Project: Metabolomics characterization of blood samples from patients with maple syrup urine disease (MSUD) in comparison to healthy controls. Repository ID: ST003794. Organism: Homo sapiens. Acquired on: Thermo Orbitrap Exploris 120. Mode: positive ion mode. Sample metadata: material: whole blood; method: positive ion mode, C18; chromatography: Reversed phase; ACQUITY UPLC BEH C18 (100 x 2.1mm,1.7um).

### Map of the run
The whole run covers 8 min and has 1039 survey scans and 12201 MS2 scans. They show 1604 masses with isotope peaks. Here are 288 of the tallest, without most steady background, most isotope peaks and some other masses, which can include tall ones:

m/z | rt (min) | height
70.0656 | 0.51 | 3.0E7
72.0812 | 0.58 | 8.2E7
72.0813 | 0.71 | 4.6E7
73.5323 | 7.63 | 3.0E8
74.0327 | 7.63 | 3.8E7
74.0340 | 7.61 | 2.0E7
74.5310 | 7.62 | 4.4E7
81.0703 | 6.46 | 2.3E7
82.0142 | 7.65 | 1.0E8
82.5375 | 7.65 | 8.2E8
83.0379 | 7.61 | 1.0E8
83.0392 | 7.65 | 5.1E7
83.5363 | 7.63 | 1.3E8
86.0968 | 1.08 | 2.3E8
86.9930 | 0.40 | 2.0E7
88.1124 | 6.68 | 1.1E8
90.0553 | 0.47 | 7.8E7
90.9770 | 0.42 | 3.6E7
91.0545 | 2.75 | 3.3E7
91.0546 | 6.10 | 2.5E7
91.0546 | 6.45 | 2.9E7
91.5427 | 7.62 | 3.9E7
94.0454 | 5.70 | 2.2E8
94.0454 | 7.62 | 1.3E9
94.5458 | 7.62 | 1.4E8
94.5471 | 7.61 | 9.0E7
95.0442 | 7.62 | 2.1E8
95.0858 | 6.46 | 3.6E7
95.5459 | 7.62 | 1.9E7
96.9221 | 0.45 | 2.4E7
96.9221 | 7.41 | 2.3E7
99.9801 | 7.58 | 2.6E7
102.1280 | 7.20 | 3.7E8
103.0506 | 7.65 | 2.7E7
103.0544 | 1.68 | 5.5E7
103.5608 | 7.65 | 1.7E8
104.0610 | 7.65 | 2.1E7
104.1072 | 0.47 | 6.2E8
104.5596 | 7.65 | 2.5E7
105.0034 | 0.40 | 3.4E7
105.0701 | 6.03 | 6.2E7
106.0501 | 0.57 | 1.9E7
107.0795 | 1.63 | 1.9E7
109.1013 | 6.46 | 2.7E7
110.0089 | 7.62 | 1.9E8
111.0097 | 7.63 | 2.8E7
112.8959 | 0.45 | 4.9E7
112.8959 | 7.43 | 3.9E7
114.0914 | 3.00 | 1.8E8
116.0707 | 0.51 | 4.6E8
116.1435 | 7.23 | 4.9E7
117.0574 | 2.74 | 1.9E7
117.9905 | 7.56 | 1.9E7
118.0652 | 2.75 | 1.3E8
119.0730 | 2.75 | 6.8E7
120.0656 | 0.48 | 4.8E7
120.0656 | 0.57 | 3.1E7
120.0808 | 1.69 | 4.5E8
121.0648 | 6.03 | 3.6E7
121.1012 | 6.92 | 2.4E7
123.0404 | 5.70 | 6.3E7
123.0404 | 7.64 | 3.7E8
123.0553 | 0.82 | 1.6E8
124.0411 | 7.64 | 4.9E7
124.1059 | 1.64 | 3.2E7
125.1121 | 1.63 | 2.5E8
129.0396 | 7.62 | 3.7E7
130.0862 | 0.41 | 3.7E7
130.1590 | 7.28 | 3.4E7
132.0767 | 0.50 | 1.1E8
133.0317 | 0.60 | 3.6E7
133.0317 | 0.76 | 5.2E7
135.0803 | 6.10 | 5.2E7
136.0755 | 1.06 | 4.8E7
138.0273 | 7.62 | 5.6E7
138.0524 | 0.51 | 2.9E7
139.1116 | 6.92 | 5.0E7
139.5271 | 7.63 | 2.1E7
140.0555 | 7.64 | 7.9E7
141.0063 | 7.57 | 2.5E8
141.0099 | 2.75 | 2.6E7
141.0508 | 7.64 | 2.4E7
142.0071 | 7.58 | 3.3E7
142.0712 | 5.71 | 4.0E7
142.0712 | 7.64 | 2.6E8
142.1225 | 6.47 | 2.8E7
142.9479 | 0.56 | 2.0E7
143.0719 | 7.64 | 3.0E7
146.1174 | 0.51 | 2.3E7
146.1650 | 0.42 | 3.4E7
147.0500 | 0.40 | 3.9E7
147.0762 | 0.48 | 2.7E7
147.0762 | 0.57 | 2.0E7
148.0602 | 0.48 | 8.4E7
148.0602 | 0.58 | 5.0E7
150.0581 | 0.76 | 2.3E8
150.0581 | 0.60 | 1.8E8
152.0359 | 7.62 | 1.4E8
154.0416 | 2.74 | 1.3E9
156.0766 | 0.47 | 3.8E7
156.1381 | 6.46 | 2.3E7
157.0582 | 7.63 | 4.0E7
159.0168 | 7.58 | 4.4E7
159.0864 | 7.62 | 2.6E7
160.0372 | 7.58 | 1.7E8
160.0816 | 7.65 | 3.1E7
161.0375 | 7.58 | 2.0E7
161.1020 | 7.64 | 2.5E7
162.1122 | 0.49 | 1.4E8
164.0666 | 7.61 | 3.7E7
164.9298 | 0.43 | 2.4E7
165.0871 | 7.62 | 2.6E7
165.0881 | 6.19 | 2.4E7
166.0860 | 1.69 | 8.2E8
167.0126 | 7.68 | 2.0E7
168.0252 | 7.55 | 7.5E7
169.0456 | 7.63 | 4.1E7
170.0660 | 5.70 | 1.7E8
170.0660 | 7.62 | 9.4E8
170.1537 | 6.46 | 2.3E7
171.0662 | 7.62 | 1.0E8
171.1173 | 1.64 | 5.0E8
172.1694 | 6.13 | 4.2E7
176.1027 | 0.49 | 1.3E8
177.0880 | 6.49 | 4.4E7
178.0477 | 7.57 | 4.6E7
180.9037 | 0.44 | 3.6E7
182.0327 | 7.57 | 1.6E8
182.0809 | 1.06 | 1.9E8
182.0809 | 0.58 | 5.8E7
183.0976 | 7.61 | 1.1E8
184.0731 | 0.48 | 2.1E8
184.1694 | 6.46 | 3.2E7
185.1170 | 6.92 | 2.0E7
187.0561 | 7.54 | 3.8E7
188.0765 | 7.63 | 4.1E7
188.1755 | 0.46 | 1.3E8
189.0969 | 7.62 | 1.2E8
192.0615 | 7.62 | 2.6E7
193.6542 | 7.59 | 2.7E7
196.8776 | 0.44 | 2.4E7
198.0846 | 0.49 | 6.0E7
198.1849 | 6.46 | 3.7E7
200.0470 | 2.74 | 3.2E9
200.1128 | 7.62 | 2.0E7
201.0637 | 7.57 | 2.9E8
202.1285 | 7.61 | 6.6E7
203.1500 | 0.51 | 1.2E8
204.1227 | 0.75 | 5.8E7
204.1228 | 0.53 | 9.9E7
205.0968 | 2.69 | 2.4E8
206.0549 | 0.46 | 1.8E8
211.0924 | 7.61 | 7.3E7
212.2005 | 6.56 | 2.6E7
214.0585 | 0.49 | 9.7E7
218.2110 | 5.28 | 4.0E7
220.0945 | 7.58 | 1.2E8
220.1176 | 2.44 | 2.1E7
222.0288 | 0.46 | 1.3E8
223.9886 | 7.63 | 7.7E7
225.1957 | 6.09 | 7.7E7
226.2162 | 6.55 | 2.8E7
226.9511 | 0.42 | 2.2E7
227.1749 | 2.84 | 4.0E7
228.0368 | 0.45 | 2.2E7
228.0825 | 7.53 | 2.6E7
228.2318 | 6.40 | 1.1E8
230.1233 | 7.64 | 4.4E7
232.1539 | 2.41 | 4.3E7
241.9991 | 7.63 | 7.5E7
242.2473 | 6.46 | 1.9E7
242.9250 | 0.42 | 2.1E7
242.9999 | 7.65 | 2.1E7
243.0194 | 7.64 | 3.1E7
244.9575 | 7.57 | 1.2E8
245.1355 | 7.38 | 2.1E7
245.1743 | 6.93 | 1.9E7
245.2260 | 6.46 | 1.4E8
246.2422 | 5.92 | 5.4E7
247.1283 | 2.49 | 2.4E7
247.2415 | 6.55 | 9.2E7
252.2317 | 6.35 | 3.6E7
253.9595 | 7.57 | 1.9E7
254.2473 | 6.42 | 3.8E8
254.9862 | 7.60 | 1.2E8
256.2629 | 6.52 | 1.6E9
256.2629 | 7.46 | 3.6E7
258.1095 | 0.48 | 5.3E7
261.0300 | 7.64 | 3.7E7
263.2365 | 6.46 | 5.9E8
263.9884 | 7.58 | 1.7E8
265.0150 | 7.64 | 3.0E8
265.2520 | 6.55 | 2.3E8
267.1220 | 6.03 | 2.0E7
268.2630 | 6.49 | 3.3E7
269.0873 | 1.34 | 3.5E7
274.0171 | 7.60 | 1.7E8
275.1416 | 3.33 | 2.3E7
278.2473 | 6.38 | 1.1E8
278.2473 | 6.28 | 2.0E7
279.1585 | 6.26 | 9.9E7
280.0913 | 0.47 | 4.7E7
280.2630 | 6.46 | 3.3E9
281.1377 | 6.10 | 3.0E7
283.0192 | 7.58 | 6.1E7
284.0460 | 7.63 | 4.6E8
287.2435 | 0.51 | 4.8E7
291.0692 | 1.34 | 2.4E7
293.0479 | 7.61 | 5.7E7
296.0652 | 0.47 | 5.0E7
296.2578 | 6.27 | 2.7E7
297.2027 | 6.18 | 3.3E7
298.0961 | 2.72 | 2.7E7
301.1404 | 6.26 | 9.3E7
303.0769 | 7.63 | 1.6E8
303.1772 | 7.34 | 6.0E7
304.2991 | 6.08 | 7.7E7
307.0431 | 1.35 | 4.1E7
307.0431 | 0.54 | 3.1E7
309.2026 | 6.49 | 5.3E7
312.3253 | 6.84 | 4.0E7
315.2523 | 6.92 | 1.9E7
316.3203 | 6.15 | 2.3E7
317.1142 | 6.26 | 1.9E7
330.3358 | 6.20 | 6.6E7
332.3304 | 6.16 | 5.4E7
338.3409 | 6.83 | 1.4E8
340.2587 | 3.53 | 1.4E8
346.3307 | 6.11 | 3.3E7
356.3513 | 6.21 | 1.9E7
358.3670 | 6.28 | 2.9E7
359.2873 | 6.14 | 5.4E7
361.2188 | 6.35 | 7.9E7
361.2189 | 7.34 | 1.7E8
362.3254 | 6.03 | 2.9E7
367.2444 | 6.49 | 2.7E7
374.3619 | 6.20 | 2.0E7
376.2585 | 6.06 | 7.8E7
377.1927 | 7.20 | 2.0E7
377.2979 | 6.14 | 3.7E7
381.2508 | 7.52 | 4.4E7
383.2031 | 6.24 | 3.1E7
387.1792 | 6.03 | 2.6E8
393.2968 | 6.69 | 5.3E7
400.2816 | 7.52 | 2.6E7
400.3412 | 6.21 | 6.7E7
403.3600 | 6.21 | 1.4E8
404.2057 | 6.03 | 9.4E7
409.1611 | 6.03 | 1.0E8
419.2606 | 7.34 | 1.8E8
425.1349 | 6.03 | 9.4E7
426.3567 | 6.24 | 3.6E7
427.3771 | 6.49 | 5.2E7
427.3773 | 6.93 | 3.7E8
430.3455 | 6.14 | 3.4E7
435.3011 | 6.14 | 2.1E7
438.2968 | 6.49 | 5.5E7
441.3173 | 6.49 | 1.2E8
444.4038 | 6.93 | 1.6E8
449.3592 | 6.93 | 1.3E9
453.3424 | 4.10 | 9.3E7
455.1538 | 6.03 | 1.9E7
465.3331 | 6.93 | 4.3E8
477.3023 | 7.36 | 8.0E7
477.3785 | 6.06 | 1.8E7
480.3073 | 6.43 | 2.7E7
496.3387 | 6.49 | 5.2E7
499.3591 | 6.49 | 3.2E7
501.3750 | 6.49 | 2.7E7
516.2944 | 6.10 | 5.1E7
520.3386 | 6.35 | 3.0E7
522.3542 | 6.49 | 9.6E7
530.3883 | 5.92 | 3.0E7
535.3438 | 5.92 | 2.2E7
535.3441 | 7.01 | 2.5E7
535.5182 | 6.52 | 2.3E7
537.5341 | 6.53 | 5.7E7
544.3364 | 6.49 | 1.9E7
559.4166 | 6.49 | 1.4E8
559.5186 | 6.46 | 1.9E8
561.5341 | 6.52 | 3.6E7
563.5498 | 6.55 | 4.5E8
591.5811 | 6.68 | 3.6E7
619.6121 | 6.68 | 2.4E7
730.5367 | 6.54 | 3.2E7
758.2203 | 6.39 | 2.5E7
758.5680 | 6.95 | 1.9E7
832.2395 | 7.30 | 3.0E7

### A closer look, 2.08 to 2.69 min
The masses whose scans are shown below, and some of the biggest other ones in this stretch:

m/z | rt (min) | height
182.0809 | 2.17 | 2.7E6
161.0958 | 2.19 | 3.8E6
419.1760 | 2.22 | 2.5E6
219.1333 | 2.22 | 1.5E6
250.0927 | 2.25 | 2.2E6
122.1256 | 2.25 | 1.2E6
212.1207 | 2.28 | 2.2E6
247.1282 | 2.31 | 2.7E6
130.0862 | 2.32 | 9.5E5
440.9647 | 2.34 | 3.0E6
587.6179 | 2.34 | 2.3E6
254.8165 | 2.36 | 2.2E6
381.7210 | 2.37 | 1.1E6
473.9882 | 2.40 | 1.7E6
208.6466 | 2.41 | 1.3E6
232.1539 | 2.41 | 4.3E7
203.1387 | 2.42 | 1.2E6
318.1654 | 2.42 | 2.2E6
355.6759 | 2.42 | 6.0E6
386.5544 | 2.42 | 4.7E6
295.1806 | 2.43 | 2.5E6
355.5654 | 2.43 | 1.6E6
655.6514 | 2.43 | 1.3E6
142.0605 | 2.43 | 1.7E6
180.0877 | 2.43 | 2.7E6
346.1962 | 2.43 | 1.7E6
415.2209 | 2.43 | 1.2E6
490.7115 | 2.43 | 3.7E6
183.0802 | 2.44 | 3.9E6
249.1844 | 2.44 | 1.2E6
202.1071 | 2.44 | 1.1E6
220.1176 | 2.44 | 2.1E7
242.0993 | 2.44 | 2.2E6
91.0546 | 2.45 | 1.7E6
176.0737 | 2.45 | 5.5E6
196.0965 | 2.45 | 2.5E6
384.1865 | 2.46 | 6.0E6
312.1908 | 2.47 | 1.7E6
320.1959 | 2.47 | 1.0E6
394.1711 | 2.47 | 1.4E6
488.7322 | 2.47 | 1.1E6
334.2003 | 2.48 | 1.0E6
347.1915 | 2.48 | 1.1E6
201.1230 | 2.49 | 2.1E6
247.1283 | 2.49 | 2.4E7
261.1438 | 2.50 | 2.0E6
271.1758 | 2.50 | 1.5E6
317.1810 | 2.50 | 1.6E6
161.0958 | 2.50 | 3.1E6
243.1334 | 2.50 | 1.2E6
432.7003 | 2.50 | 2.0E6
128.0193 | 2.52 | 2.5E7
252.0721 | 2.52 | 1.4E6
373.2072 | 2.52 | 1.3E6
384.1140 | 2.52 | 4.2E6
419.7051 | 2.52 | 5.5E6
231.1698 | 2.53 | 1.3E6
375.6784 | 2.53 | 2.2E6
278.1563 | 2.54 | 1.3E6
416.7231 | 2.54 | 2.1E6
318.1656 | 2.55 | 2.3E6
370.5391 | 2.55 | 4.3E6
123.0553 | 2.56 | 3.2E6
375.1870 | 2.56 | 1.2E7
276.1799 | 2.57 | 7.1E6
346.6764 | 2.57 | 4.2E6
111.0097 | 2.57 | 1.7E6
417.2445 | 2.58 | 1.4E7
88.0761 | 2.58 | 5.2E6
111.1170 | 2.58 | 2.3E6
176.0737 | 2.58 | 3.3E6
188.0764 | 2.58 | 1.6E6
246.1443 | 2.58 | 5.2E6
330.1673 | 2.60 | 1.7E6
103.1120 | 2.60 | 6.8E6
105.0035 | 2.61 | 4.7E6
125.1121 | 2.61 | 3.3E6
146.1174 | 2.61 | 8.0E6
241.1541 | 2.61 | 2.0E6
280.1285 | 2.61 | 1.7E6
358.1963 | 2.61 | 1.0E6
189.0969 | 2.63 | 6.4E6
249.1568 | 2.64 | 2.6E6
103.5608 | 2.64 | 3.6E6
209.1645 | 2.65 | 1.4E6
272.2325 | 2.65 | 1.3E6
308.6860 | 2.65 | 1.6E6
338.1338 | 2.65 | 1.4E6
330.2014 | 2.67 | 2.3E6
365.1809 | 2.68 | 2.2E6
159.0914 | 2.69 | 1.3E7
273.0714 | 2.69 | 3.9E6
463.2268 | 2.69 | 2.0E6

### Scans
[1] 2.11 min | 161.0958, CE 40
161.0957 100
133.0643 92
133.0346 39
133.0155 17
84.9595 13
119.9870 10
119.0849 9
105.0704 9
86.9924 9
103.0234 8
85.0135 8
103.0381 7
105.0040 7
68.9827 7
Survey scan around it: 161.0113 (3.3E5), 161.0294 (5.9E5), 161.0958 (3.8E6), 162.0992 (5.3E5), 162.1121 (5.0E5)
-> The ion is C11H13O+. Confidence 0.92.
Chance of each structure: Ethyl 3-phenylpropionate, CCOC(=O)CCc1ccccc1 as [M+H-H2O]+: 10% | 1-(4-prop-2-enylphenyl)ethanone, C=CCc1ccc(C(C)=O)cc1 as [M+H]+: 4% | 6-ethyl-2,3-dihydroinden-1-one, CCc1ccc2c(c1)C(=O)CC2 as [M+H]+: 3% | other: 83%
Peak formulas, by exact mass: 161.0957: precursor | 133.0643: C9H9O+ loss of C2H4 | 119.0849: C9H11+ loss of C2H2O | 105.0704: C8H9+ loss of C3H4O

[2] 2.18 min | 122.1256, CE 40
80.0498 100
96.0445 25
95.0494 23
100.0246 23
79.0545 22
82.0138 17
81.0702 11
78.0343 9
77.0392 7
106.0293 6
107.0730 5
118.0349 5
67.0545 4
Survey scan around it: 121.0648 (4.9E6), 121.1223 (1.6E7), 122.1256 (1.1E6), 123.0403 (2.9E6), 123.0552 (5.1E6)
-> Formula: undetermined. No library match.

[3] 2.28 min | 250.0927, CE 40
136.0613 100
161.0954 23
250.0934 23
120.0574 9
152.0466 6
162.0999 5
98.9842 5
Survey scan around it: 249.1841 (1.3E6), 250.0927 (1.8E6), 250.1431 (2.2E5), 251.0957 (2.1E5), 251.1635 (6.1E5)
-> Best formula C10H11N5O3 as [M+H]+; not identified further.
Peak formulas, by exact mass: 250.0934: precursor | 161.0954: C9H11N3+• | 136.0613: C5H6N5+ loss of C5H6O3

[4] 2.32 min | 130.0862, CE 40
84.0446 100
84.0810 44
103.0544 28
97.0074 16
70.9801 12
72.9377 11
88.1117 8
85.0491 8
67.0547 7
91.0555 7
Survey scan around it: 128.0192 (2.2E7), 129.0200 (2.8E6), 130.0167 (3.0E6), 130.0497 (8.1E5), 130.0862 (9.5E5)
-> C6H12NO2+; most likely C6H11NO2 as [M+H]+. No structure assigned. Confidence 0.93.
Chance of each structure for C6H11NO2 [M+H]+: Pipecolic acid, O=C(O)C1CCCCN1: 7% | 2-imino-3-methylpentanoic acid, CCC(C)C(=N)C(=O)O: 6% | 2-iminohexanoic acid, CCCCC(=N)C(=O)O: 5% | other: 82%
Peak formulas, by exact mass: 84.0810: C5H10N+ loss of CH2O2 | 84.0446: C4H6NO+ loss of C2H6O | 67.0547: C5H7+ loss of CH5NO2

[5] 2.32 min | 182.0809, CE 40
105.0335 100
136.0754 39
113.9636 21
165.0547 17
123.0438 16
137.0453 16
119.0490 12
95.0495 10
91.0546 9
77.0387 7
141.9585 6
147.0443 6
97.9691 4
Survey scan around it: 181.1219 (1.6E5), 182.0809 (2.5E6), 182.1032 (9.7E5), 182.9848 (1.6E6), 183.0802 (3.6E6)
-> C9H12NO3+; most likely C9H11NO3 as [M+H]+. No structure assigned. Confidence 0.85.
Peak formulas, by exact mass: 165.0547: C9H9O3+ loss of NH3 | 147.0443: C9H7O2+ loss of H2O + NH3 | 136.0754: C8H10NO+ loss of CH2O2 | 123.0438: C7H7O2+ loss of C2H5NO | 119.0490: C8H7O+ loss of CH5NO2 | 105.0335: C7H5O+ loss of C2H7NO2 | 95.0495: C6H7O+ loss of C3H5NO2 | 91.0546: C7H7+ loss of C2H5NO3 | 77.0387: C6H5+ loss of C3H7NO3

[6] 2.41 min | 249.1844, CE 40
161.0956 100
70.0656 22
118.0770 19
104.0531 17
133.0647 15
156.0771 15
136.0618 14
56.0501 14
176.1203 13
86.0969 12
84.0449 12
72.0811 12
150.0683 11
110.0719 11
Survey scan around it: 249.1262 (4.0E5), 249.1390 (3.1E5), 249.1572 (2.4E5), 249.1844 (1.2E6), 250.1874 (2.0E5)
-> Fragments with one fitting formula: 86.0969 C5H12N+, 72.0811 C4H10N+, 70.0656 C4H8N+. Commonly read as 70.0656 (proline immonium), though other structures fit. Formula: undetermined. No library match.

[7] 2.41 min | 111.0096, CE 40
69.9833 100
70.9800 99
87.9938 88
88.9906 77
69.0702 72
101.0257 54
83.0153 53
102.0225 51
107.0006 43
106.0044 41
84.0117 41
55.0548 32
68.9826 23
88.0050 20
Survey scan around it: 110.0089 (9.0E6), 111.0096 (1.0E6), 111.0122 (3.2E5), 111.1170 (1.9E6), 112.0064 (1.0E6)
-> Mass differences fit CO to 83.0153. Formula: undetermined. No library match. The spectrum may be mixed.

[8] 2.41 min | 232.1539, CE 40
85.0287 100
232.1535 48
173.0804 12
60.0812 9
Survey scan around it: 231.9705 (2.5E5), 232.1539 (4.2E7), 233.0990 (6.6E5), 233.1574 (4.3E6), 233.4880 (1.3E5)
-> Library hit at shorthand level: CAR 4:0 | C11H21NO4 | [M+H]+.
Peak formulas, by exact mass: 232.1535: precursor | 173.0804: C8H13O4+ loss of C3H9N | 85.0287: C4H5O2+ loss of C7H17NO2 | 60.0812: C3H10N+ loss of C8H12O4

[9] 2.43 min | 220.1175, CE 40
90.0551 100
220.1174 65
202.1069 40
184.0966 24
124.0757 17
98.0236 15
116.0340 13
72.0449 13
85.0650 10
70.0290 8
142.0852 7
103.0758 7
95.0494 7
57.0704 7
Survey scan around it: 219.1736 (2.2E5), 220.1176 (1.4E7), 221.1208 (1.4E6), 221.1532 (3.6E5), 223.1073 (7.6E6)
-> Putatively pantothenic acid (C9H17NO5, [M+H]+): CC(C)(CO)C(O)C(=O)NCCC(=O)O Stereochemistry is not determined.
Peak formulas, by exact mass: 220.1174: precursor | 202.1069: C9H16NO4+ loss of H2O | 184.0966: C9H14NO3+ loss of 2 H2O | 124.0757: C7H10NO+ | 116.0340: C4H6NO3+ (*C(=O)NCCC(=O)O) | 103.0758: C5H11O2+ (*C(O)C(C)(C)CO) | 98.0236: C4H4NO2+ | 95.0494: C6H7O+ | 90.0551: C3H8NO2+ loss of C6H10O3 | 85.0650: C5H9O+ loss of C4H9NO4 | 72.0449: C3H6NO+ loss of C6H12O4 | 70.0290: C3H4NO+ loss of C6H14O4 | 57.0704: C4H9+ loss of C5H9NO5

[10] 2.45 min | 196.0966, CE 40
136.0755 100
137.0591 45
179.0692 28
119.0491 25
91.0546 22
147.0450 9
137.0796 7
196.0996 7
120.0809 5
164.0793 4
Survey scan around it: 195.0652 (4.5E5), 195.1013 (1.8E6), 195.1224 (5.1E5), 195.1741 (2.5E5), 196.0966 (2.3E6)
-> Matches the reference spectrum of Tyrosine methyl ester. Formula C10H13NO3, ion [M+H]+, structure COC(=O)C(N)Cc1ccc(O)cc1. No standard was run, so an isomer is possible.
Peak formulas, by exact mass: 147.0450: C9H7O2+ | 137.0591: C8H9O2+ loss of C2H5NO | 136.0755: C8H10NO+ tyrosine immonium | 119.0491: C8H7O+ loss of C2H7NO2 | 91.0546: C7H7+ benzyl/tropylium

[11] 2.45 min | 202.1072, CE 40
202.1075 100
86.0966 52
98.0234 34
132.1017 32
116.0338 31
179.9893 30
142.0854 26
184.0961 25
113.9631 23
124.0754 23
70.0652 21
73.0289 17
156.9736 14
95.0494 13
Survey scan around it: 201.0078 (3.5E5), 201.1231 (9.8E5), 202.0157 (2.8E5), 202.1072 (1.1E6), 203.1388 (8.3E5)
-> Comes out with scan 9, and the two masses fit one molecule, C9H17NO5, as [M+H]+ there and [M+H-H2O]+ here. That would make the ion C9H16NO4+.
Peak formulas, by exact mass: 202.1075: precursor | 184.0961: C9H14NO3+ loss of H2O | 142.0854: C7H12NO2+ loss of C2H4O2 | 132.1017: C6H14NO2+ loss of C3H2O2 | 124.0754: C7H10NO+ loss of C2H6O3 | 116.0338: C4H6NO3+ loss of C5H10O | 98.0234: C4H4NO2+ loss of C5H12O2 | 95.0494: C6H7O+ loss of C3H9NO3 | 86.0966: C5H12N+ loss of C4H4O4 | 73.0289: C3H5O2+ loss of C6H11NO2 | 70.0652: C4H8N+ loss of C5H8O4

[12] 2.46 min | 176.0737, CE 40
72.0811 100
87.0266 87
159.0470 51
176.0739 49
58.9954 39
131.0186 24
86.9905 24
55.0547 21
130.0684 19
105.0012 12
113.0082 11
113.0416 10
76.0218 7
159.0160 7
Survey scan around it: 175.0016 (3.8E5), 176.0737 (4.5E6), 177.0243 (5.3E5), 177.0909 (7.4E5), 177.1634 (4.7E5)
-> C7H14NO2S+; most likely C7H13NO2S as [M+H]+. No structure assigned. Confidence 0.94. Likely class: Carboxylic acids and derivatives.
Chance of each structure for C7H13NO2S [M+H]+: 2-propan-2-yl-1,3-thiazolidine-4-carboxylic acid, CC(C)C1NC(C(=O)O)CS1: 8% | 2-propyl-1,3-thiazolidine-4-carboxylic acid, CCCC1NC(C(=O)O)CS1: 8% | other: 84%
Peak formulas, by exact mass: 176.0739: precursor | 159.0470: C7H11O2S+ loss of NH3 | 130.0684: C6H12NS+ loss of CH2O2 | 113.0416: C6H9S+ loss of CH5NO2 | 105.0012: C3H5O2S+ loss of C4H9N | 87.0266: C4H7S+ loss of C3H7NO2 | 86.9905: C3H3OS+ loss of C4H11NO | 76.0218: C2H6NS+ loss of C5H8O2 | 72.0811: C4H10N+ loss of C3H4O2S | 58.9954: C2H3S+ loss of C5H11NO2 | 55.0547: C4H7+ loss of C3H7NO2S

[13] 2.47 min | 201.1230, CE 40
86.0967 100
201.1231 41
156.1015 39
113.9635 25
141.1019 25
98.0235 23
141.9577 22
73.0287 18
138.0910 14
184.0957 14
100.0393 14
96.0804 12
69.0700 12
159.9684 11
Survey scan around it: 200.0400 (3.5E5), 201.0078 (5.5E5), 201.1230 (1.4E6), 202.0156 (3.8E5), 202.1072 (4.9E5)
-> Ion formula probably C9H17N2O3+. Confidence 0.78.
Peak formulas, by exact mass: 201.1231: precursor | 156.1015: C8H14NO2+ loss of CH3NO | 141.1019: C7H13N2O+ loss of C2H4O2 | 138.0910: C8H12NO+ loss of CH5NO2 | 100.0393: C4H6NO2+ loss of C5H11NO | 98.0235: C4H4NO2+ loss of C5H13NO | 96.0804: C6H10N+ loss of C3H7NO3 | 86.0967: C5H12N+ loss of C4H5NO3 | 73.0287: C3H5O2+ loss of C6H12N2O | 69.0700: C5H9+ loss of C4H8N2O3

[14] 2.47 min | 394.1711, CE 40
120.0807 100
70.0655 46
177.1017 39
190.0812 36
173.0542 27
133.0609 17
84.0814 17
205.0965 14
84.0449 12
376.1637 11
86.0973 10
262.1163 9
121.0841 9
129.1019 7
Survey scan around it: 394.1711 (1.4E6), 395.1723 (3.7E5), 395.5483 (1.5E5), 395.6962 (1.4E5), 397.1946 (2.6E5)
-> C17H24N5O6+; most likely C17H23N5O6 as [M+H]+. No structure assigned. Confidence 0.99. Likely class: Polypeptides.
Chance of each structure for C17H23N5O6 [M+H]+: NCC(=O)NC(Cc1ccccc1)C(=O)NCC(=O)NC(CC(N)=O)C(=O)O (in silico): 17% | other: 83%
Peak formulas, by exact mass: 205.0965: C11H13N2O2+ loss of C6H11N3O4 | 177.1017: C10H13N2O+ | 133.0609: C4H9N2O3+ | 129.1019: C6H13N2O+ | 120.0807: C8H10N+ | 86.0973: C5H12N+ | 84.0814: C5H10N+ | 84.0449: C4H6NO+ | 70.0655: C4H8N+

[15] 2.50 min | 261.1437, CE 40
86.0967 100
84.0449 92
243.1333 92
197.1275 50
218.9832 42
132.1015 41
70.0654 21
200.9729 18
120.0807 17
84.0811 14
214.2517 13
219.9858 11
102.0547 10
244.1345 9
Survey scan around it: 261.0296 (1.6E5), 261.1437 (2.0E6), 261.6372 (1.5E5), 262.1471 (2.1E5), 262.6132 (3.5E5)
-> C11H21N2O5+; most likely C11H20N2O5 as [M+H]+. No structure assigned. Confidence 0.95.
Chance of each structure for C11H20N2O5 [M+H]+: Glu-Leu, CC(C)CC(NC(=O)C(N)CCC(=O)O)C(=O)O: 19% | glutamylisoleucine, CCC(C)C(NC(=O)C(N)CCC(=O)O)C(=O)O: 10% | other: 71%
Peak formulas, by exact mass: 243.1333: C11H19N2O4+ loss of H2O | 132.1015: C6H14NO2+ loss of C5H7NO3 | 120.0807: C8H10N+ | 102.0547: C4H8NO2+ loss of C7H13NO3 | 86.0967: C5H12N+ loss of C6H9NO5 | 84.0811: C5H10N+ loss of C6H11NO5 | 84.0449: C4H6NO+ loss of C7H15NO4 | 70.0654: C4H8N+ loss of C7H13NO5

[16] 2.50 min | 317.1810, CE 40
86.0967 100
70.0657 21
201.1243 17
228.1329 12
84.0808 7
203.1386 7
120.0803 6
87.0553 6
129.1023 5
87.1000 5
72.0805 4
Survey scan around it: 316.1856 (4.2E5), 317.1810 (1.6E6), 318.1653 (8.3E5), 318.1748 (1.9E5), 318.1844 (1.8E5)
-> C13H25N4O5+; most likely C13H24N4O5 as [M+H]+. No structure assigned. Confidence 0.94.
Peak formulas, by exact mass: 203.1386: C9H19N2O3+ loss of C4H6N2O2 | 201.1243: C9H17N2O3+ loss of C4H8N2O2 | 129.1023: C6H13N2O+ loss of C7H12N2O4 | 120.0803: C8H10N+ loss of C5H15N3O5 | 87.0553: C3H7N2O+ | 86.0967: C5H12N+ | 84.0808: C5H10N+ | 72.0805: C4H10N+ | 70.0657: C4H8N+

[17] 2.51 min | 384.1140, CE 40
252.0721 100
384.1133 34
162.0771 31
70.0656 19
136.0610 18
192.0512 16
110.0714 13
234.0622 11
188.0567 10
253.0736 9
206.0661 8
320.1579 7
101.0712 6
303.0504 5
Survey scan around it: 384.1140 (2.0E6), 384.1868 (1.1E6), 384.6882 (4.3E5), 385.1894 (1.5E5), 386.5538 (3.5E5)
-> C14H17N5O8, [M+H]+: S-N6-succinyladenosine or an isomer (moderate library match). O=C(O)CC(Nc1ncnc2c1ncn2C1OC(CO)C(O)C1O)C(=O)O.
Peak formulas, by exact mass: 384.1133: precursor | 234.0622: C9H8N5O3+ loss of C5H10O5 | 206.0661: C7H12NO6+ loss of C7H6N4O2 | 188.0567: C8H6N5O+ loss of C6H12O7

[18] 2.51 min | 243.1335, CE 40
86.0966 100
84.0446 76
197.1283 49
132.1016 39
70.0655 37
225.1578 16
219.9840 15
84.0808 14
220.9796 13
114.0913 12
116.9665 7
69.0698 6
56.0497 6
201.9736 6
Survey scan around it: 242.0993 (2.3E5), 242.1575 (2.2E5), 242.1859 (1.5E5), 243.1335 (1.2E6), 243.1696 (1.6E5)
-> Appears at about the same time as scan 15, and the two masses fit one molecule, C11H20N2O5, as [M+H]+ there and [M+H-H2O]+ here. The ion is then C11H19N2O4+.
Peak formulas, by exact mass: 197.1283: C10H17N2O2+ loss of CH2O2 | 132.1016: C6H14NO2+ loss of C5H5NO2 | 114.0913: C6H12NO+ loss of C5H7NO3 | 86.0966: C5H12N+ loss of C6H7NO4 | 84.0808: C5H10N+ loss of C6H9NO4 | 84.0446: C4H6NO+ loss of C7H13NO3 | 70.0655: C4H8N+ loss of C7H11NO4 | 69.0698: C5H9+ loss of C6H10N2O4 | 56.0497: C3H6N+ loss of C8H13NO4

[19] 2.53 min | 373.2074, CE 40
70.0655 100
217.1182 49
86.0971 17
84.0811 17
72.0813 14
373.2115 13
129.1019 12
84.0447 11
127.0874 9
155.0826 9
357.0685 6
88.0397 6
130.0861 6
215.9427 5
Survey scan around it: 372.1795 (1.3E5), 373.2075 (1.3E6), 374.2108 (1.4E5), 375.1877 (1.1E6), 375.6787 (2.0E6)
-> C16H29N4O6+; most likely C16H28N4O6 as [M+H]+. No structure assigned. Confidence 0.94.
Chance of each structure for C16H28N4O6 [M+H]+: CC(C)C(N)C(=O)NCC(=O)N1CCCC1C(=O)NC(C(=O)O)C(C)O (in silico): 16% | other: 84%
Peak formulas, by exact mass: 373.2115: precursor | 217.1182: C9H17N2O4+ loss of C7H12N2O2 | 130.0861: C6H12NO2+ | 129.1019: C6H13N2O+ | 127.0874: C6H11N2O+ | 88.0397: C3H6NO2+ | 86.0971: C5H12N+ | 84.0811: C5H10N+ | 84.0447: C4H6NO+ | 72.0813: C4H10N+ | 70.0655: C4H8N+

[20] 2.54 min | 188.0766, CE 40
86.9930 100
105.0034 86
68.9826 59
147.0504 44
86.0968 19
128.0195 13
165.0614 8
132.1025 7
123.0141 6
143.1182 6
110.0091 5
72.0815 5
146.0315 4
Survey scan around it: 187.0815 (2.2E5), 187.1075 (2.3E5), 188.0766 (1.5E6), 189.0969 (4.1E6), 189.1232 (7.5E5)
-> Formula: undetermined. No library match.

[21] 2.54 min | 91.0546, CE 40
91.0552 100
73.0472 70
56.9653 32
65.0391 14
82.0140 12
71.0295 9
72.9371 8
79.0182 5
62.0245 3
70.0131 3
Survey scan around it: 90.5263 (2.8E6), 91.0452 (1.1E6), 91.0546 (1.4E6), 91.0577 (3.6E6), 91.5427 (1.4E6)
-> Reads as siloxane background ion. Confidence 0.95. The spectrum may be mixed.

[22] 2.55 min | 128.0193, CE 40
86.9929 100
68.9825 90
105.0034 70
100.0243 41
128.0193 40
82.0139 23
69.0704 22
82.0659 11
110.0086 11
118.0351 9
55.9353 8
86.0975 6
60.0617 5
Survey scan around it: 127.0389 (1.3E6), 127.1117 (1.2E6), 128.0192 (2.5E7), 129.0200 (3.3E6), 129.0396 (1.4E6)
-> Reads as magnesium adduct ion (MgC3H6NO3+). Confidence 0.82.

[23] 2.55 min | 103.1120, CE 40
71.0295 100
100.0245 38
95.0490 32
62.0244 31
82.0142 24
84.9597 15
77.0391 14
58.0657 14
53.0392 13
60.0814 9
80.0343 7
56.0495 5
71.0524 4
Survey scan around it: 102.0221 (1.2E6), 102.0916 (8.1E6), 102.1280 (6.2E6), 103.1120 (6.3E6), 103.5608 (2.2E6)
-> Ion formula probably C6H15O+. This ion alone may not settle the call. Much of the strong signal is not assigned to this ion.

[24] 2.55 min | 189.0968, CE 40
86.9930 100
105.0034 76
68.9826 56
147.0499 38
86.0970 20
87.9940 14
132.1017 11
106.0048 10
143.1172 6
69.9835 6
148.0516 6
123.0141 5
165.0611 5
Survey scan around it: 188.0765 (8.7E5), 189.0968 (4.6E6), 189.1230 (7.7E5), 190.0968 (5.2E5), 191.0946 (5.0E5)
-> Mass differences fit C3H6 to 147.0499. Formula: undetermined. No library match.

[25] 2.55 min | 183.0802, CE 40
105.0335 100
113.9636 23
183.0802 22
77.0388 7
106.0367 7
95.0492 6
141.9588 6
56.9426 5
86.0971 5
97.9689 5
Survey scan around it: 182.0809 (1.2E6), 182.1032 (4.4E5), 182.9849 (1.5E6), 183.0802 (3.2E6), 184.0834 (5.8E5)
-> Likely Benzophenone, O=C(c1ccccc1)c1ccccc1 (C13H10O, [M+H]+). Confidence 0.83.
Chance of each structure for C13H10O [M+H]+: Benzophenone, O=C(c1ccccc1)c1ccccc1: 83% | other: 17%
Peak formulas, by exact mass: 183.0802: precursor | 105.0335: C7H5O+ benzoyl | 95.0492: C6H7O+ loss of C7H4 | 77.0388: C6H5+ phenyl

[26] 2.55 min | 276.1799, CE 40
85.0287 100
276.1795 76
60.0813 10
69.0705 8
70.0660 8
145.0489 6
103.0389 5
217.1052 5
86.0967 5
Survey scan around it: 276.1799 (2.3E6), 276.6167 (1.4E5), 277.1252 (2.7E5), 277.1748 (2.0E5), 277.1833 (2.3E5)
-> acylcarnitine; CAR 6:0;O; C13H25NO5; [M+H]+.
Peak formulas, by exact mass: 276.1795: precursor | 145.0489: C6H9O4+ loss of C7H17NO | 103.0389: C4H7O3+ loss of C9H19NO2 | 86.0967: C5H12N+ loss of C8H14O5 | 85.0287: C4H5O2+ loss of C9H21NO3 | 70.0660: C4H8N+ | 69.0705: C5H9+ | 60.0813: C3H10N+

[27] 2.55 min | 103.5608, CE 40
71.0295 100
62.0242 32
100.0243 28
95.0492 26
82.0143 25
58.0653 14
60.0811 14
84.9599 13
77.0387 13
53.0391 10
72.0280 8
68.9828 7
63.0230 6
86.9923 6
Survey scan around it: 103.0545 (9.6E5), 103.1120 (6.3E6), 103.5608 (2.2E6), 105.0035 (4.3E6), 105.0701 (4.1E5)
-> Formula: undetermined. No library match. The spectrum may be mixed.

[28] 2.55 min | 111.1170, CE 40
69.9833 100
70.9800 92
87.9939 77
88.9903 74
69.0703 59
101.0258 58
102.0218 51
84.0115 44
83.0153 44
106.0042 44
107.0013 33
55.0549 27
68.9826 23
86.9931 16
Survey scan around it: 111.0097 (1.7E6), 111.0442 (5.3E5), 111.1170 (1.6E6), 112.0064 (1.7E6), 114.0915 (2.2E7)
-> The ion is C8H15+. May be an in-source fragment. Much of the strong signal is not assigned to this ion. The spectrum may be mixed.

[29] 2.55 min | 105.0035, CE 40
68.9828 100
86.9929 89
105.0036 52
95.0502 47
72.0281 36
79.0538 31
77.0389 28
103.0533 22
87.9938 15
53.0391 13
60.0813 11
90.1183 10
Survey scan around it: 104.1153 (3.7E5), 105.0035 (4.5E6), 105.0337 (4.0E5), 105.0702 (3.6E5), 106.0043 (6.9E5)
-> Mass differences fit H2O to 86.9929, 2 H2O to 68.9828. Formula: undetermined. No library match.

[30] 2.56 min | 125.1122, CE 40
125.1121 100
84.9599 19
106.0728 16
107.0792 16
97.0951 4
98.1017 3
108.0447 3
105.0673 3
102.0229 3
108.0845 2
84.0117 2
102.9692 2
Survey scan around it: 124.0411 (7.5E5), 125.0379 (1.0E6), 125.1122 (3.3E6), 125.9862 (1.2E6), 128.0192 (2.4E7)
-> Mass differences fit HCN to 98.1017. Formula: undetermined. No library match.

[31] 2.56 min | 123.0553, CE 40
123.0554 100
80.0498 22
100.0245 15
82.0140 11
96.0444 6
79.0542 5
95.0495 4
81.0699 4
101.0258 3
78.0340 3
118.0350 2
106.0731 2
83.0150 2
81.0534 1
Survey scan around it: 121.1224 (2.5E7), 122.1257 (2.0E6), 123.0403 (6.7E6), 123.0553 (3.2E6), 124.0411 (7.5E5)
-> [M+H]+ of C6H6N2O; best candidate, uncertain: Nicotinamide, NC(=O)c1cccnc1. The spectrum may be mixed.

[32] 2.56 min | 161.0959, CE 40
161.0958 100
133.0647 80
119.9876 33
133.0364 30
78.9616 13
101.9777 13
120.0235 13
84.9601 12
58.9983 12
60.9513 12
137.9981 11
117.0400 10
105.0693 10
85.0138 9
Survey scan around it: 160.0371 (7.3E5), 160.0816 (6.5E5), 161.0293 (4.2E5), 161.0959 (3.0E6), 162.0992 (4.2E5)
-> C11H13O+; most likely C11H12O as [M+H]+. No structure assigned.

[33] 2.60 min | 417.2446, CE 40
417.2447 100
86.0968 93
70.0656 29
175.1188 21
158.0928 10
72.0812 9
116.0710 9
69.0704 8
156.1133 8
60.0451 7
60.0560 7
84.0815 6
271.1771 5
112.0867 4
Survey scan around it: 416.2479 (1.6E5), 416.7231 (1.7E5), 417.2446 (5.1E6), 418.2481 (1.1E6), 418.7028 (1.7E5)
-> C17H33N6O6+; most likely C17H32N6O6 as [M+H]+. No structure assigned. Confidence 1.00.
Peak formulas, by exact mass: 417.2447: precursor | 271.1771: C12H23N4O3+ loss of C5H10N2O3 | 175.1188: C6H15N4O2+ | 158.0928: C6H12N3O2+ | 156.1133: C7H14N3O+ | 116.0710: C5H10NO2+ | 112.0867: C5H10N3+ | 86.0968: C5H12N+ | 84.0815: C5H10N+ | 72.0812: C4H10N+ | 70.0656: C4H8N+ | 69.0704: C5H9+ | 60.0451: C2H6NO+

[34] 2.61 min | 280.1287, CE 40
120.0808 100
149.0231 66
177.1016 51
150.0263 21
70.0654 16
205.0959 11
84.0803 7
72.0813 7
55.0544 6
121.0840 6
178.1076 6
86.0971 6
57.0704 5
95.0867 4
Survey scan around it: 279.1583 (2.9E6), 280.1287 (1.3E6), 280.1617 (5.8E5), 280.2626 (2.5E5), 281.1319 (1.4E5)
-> C13H18N3O4+; most likely C13H17N3O4 as [M+H]+. No structure assigned. Confidence 0.95.
Chance of each structure for C13H17N3O4 [M+H]+: Gly-Phe-Gly, NCC(=O)NC(Cc1ccccc1)C(=O)NCC(=O)O: 16% | Gly-Gly-Phe, NCC(=O)NCC(=O)NC(Cc1ccccc1)C(=O)O: 7% | Phe-Gly-Gly, NC(Cc1ccccc1)C(=O)NCC(=O)NCC(=O)O: 6% | other: 71%
Peak formulas, by exact mass: 177.1016: C10H13N2O+ loss of C3H5NO3 | 149.0231: C8H5O3+ loss of C5H13N3O | 120.0808: C8H10N+ loss of C5H8N2O4 | 86.0971: C5H12N+ loss of C8H6N2O4 | 84.0803: C5H10N+ loss of C8H8N2O4 | 72.0813: C4H10N+ | 70.0654: C4H8N+ | 57.0704: C4H9+ | 55.0544: C4H7+

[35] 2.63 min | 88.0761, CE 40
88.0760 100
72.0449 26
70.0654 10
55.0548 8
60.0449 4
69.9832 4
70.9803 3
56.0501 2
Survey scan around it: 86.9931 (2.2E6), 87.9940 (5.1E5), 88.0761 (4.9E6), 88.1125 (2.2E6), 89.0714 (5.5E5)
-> The ion is C4H10NO+. Confidence 0.92.
Chance of each structure for C4H9NO [M+H]+: Isobutyramide, CC(C)C(N)=O: 34% | Dimethylacetamide, CC(=O)N(C)C: 17% | Butyramide, CCCC(N)=O: 13% | 2-amino-2-methylcyclopropan-1-ol, CC1(N)CC1O: 4% | butanal oxime, CCCC=NO: 4% | other: 28%
Peak formulas, by exact mass: 88.0760: precursor | 72.0449: C3H6NO+ loss of CH4 | 70.0654: C4H8N+ loss of H2O | 60.0449: C2H6NO+ loss of C2H4 | 56.0501: C3H6N+ loss of CH4O

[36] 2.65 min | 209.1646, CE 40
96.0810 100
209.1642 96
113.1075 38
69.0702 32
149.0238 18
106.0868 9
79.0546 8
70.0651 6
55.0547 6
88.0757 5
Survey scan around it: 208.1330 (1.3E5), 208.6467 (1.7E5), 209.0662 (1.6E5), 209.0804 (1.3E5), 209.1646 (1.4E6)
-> The ion is C12H21N2O+. Confidence 0.99.
Peak formulas, by exact mass: 209.1642: precursor | 113.1075: C6H13N2+ loss of C6H8O | 96.0810: C6H10N+ loss of C6H11NO | 88.0757: C4H10NO+ loss of C8H11N | 79.0546: C6H7+ loss of C6H14N2O | 70.0651: C4H8N+ loss of C8H13NO | 69.0702: C5H9+ loss of C7H12N2O | 55.0547: C4H7+ loss of C8H14N2O

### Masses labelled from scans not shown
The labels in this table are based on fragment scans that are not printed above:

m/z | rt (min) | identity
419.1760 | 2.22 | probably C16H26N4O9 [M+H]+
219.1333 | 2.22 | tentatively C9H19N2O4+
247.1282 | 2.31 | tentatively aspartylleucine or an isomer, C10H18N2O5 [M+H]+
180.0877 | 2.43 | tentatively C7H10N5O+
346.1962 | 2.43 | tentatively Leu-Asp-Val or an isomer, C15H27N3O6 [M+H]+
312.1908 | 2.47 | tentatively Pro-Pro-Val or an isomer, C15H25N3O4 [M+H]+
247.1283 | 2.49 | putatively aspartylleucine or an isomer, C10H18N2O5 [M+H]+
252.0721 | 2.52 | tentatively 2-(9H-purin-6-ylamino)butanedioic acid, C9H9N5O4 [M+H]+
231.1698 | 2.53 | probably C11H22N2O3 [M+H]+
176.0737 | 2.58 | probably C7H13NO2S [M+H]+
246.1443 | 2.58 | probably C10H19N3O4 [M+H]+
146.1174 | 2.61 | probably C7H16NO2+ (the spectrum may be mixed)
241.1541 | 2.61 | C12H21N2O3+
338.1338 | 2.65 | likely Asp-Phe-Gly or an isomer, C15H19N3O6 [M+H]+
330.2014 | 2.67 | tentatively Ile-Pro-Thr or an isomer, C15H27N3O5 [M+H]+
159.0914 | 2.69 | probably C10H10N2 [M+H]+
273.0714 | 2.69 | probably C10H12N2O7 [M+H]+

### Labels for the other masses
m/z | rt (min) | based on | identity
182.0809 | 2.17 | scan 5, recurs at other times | probably C9H11NO3 [M+H]+ (perhaps background, or a peak's tail)
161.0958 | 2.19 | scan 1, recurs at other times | C11H13O+ (perhaps background, or a peak's tail)
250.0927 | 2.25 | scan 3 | probably C10H11N5O3 [M+H]+
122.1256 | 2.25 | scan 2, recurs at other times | unknown (perhaps background, or a peak's tail)
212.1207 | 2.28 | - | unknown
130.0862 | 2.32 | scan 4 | probably C6H11NO2 [M+H]+
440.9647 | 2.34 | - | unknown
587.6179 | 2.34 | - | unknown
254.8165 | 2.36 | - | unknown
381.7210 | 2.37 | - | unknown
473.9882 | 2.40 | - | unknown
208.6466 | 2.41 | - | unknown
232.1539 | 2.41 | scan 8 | putatively CAR 4:0, C11H21NO4 [M+H]+
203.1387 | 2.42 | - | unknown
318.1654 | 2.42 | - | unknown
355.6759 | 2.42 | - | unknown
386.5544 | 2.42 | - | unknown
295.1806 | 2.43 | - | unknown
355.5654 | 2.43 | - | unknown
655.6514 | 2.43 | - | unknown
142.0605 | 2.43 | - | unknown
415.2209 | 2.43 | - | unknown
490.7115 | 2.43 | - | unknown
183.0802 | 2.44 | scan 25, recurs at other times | likely Benzophenone, C13H10O [M+H]+, usually a lab contaminant (perhaps background, or a peak's tail)
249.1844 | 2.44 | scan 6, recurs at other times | unknown (perhaps background, or a peak's tail)
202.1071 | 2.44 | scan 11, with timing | probably [M+H-H2O]+ of the molecule that gives 220.1176 (putatively pantothenic acid)
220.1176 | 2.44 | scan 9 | putatively pantothenic acid, C9H17NO5 [M+H]+
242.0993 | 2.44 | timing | probably [M+Na]+ of the molecule that gives 220.1176 (putatively pantothenic acid)
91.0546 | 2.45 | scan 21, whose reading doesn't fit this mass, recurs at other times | unknown (perhaps background, or a peak's tail)
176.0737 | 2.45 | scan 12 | probably C7H13NO2S [M+H]+
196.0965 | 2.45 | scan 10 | putatively Tyrosine methyl ester, C10H13NO3 [M+H]+
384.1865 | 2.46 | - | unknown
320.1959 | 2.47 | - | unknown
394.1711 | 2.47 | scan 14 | probably C17H23N5O6 [M+H]+
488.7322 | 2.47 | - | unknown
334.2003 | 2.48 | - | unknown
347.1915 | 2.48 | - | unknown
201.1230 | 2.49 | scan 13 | tentatively C9H17N2O3+
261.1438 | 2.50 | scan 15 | probably C11H20N2O5 [M+H]+
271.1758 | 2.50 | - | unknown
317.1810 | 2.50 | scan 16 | probably C13H24N4O5 [M+H]+
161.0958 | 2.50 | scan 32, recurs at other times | probably C11H12O [M+H]+ (perhaps background, or a peak's tail)
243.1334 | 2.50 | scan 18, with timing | probably [M+H-H2O]+ of the molecule that gives 261.1438 (C11H20N2O5)
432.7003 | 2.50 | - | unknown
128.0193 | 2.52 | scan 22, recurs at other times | probably a magnesium adduct ion (perhaps background, or a peak's tail)
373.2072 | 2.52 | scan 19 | probably C16H28N4O6 [M+H]+
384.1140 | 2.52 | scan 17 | tentatively S-N6-succinyladenosine or an isomer, C14H17N5O8 [M+H]+
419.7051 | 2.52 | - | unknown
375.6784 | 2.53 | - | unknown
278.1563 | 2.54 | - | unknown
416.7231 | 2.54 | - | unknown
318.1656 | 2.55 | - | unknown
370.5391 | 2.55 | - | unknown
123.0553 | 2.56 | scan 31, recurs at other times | tentatively Nicotinamide, C6H6N2O [M+H]+ (the spectrum may be mixed) (perhaps background, or a peak's tail)
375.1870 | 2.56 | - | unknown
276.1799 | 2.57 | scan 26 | CAR 6:0;O, C13H25NO5 [M+H]+
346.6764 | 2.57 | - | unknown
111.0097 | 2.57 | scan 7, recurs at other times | unknown (perhaps background, or a peak's tail)
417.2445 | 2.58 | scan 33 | probably C17H32N6O6 [M+H]+
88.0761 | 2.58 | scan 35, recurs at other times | C4H10NO+ (perhaps background, or a peak's tail)
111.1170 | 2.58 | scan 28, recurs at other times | probably C8H15+ (the spectrum may be mixed) (perhaps background, or a peak's tail)
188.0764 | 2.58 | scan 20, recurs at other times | unknown (perhaps background, or a peak's tail)
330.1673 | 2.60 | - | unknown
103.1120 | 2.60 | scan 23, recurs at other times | tentatively C6H15O+ (the spectrum may be mixed) (perhaps background, or a peak's tail)
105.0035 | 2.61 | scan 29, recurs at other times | unknown (perhaps background, or a peak's tail)
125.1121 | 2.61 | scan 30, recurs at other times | unknown (perhaps background, or a peak's tail)
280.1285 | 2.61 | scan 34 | probably C13H17N3O4 [M+H]+
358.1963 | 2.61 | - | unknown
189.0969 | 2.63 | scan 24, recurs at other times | unknown (perhaps background, or a peak's tail)
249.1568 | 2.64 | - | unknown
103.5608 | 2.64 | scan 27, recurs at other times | unknown (perhaps background, or a peak's tail)
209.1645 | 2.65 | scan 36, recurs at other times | C12H21N2O+ (perhaps background, or a peak's tail)
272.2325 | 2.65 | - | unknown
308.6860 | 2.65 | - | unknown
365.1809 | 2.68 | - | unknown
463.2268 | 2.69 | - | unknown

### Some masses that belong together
- At 2.44 min, 3 masses probably come from one molecule, putatively pantothenic acid (C9H17NO5): 220.1176 [M+H]+, 242.0993 [M+Na]+ and 202.1071 [M+H-H2O]+.
- At 2.50 min, 2 masses probably come from one molecule, C11H20N2O5: 261.1438 [M+H]+ and 243.1334 [M+H-H2O]+.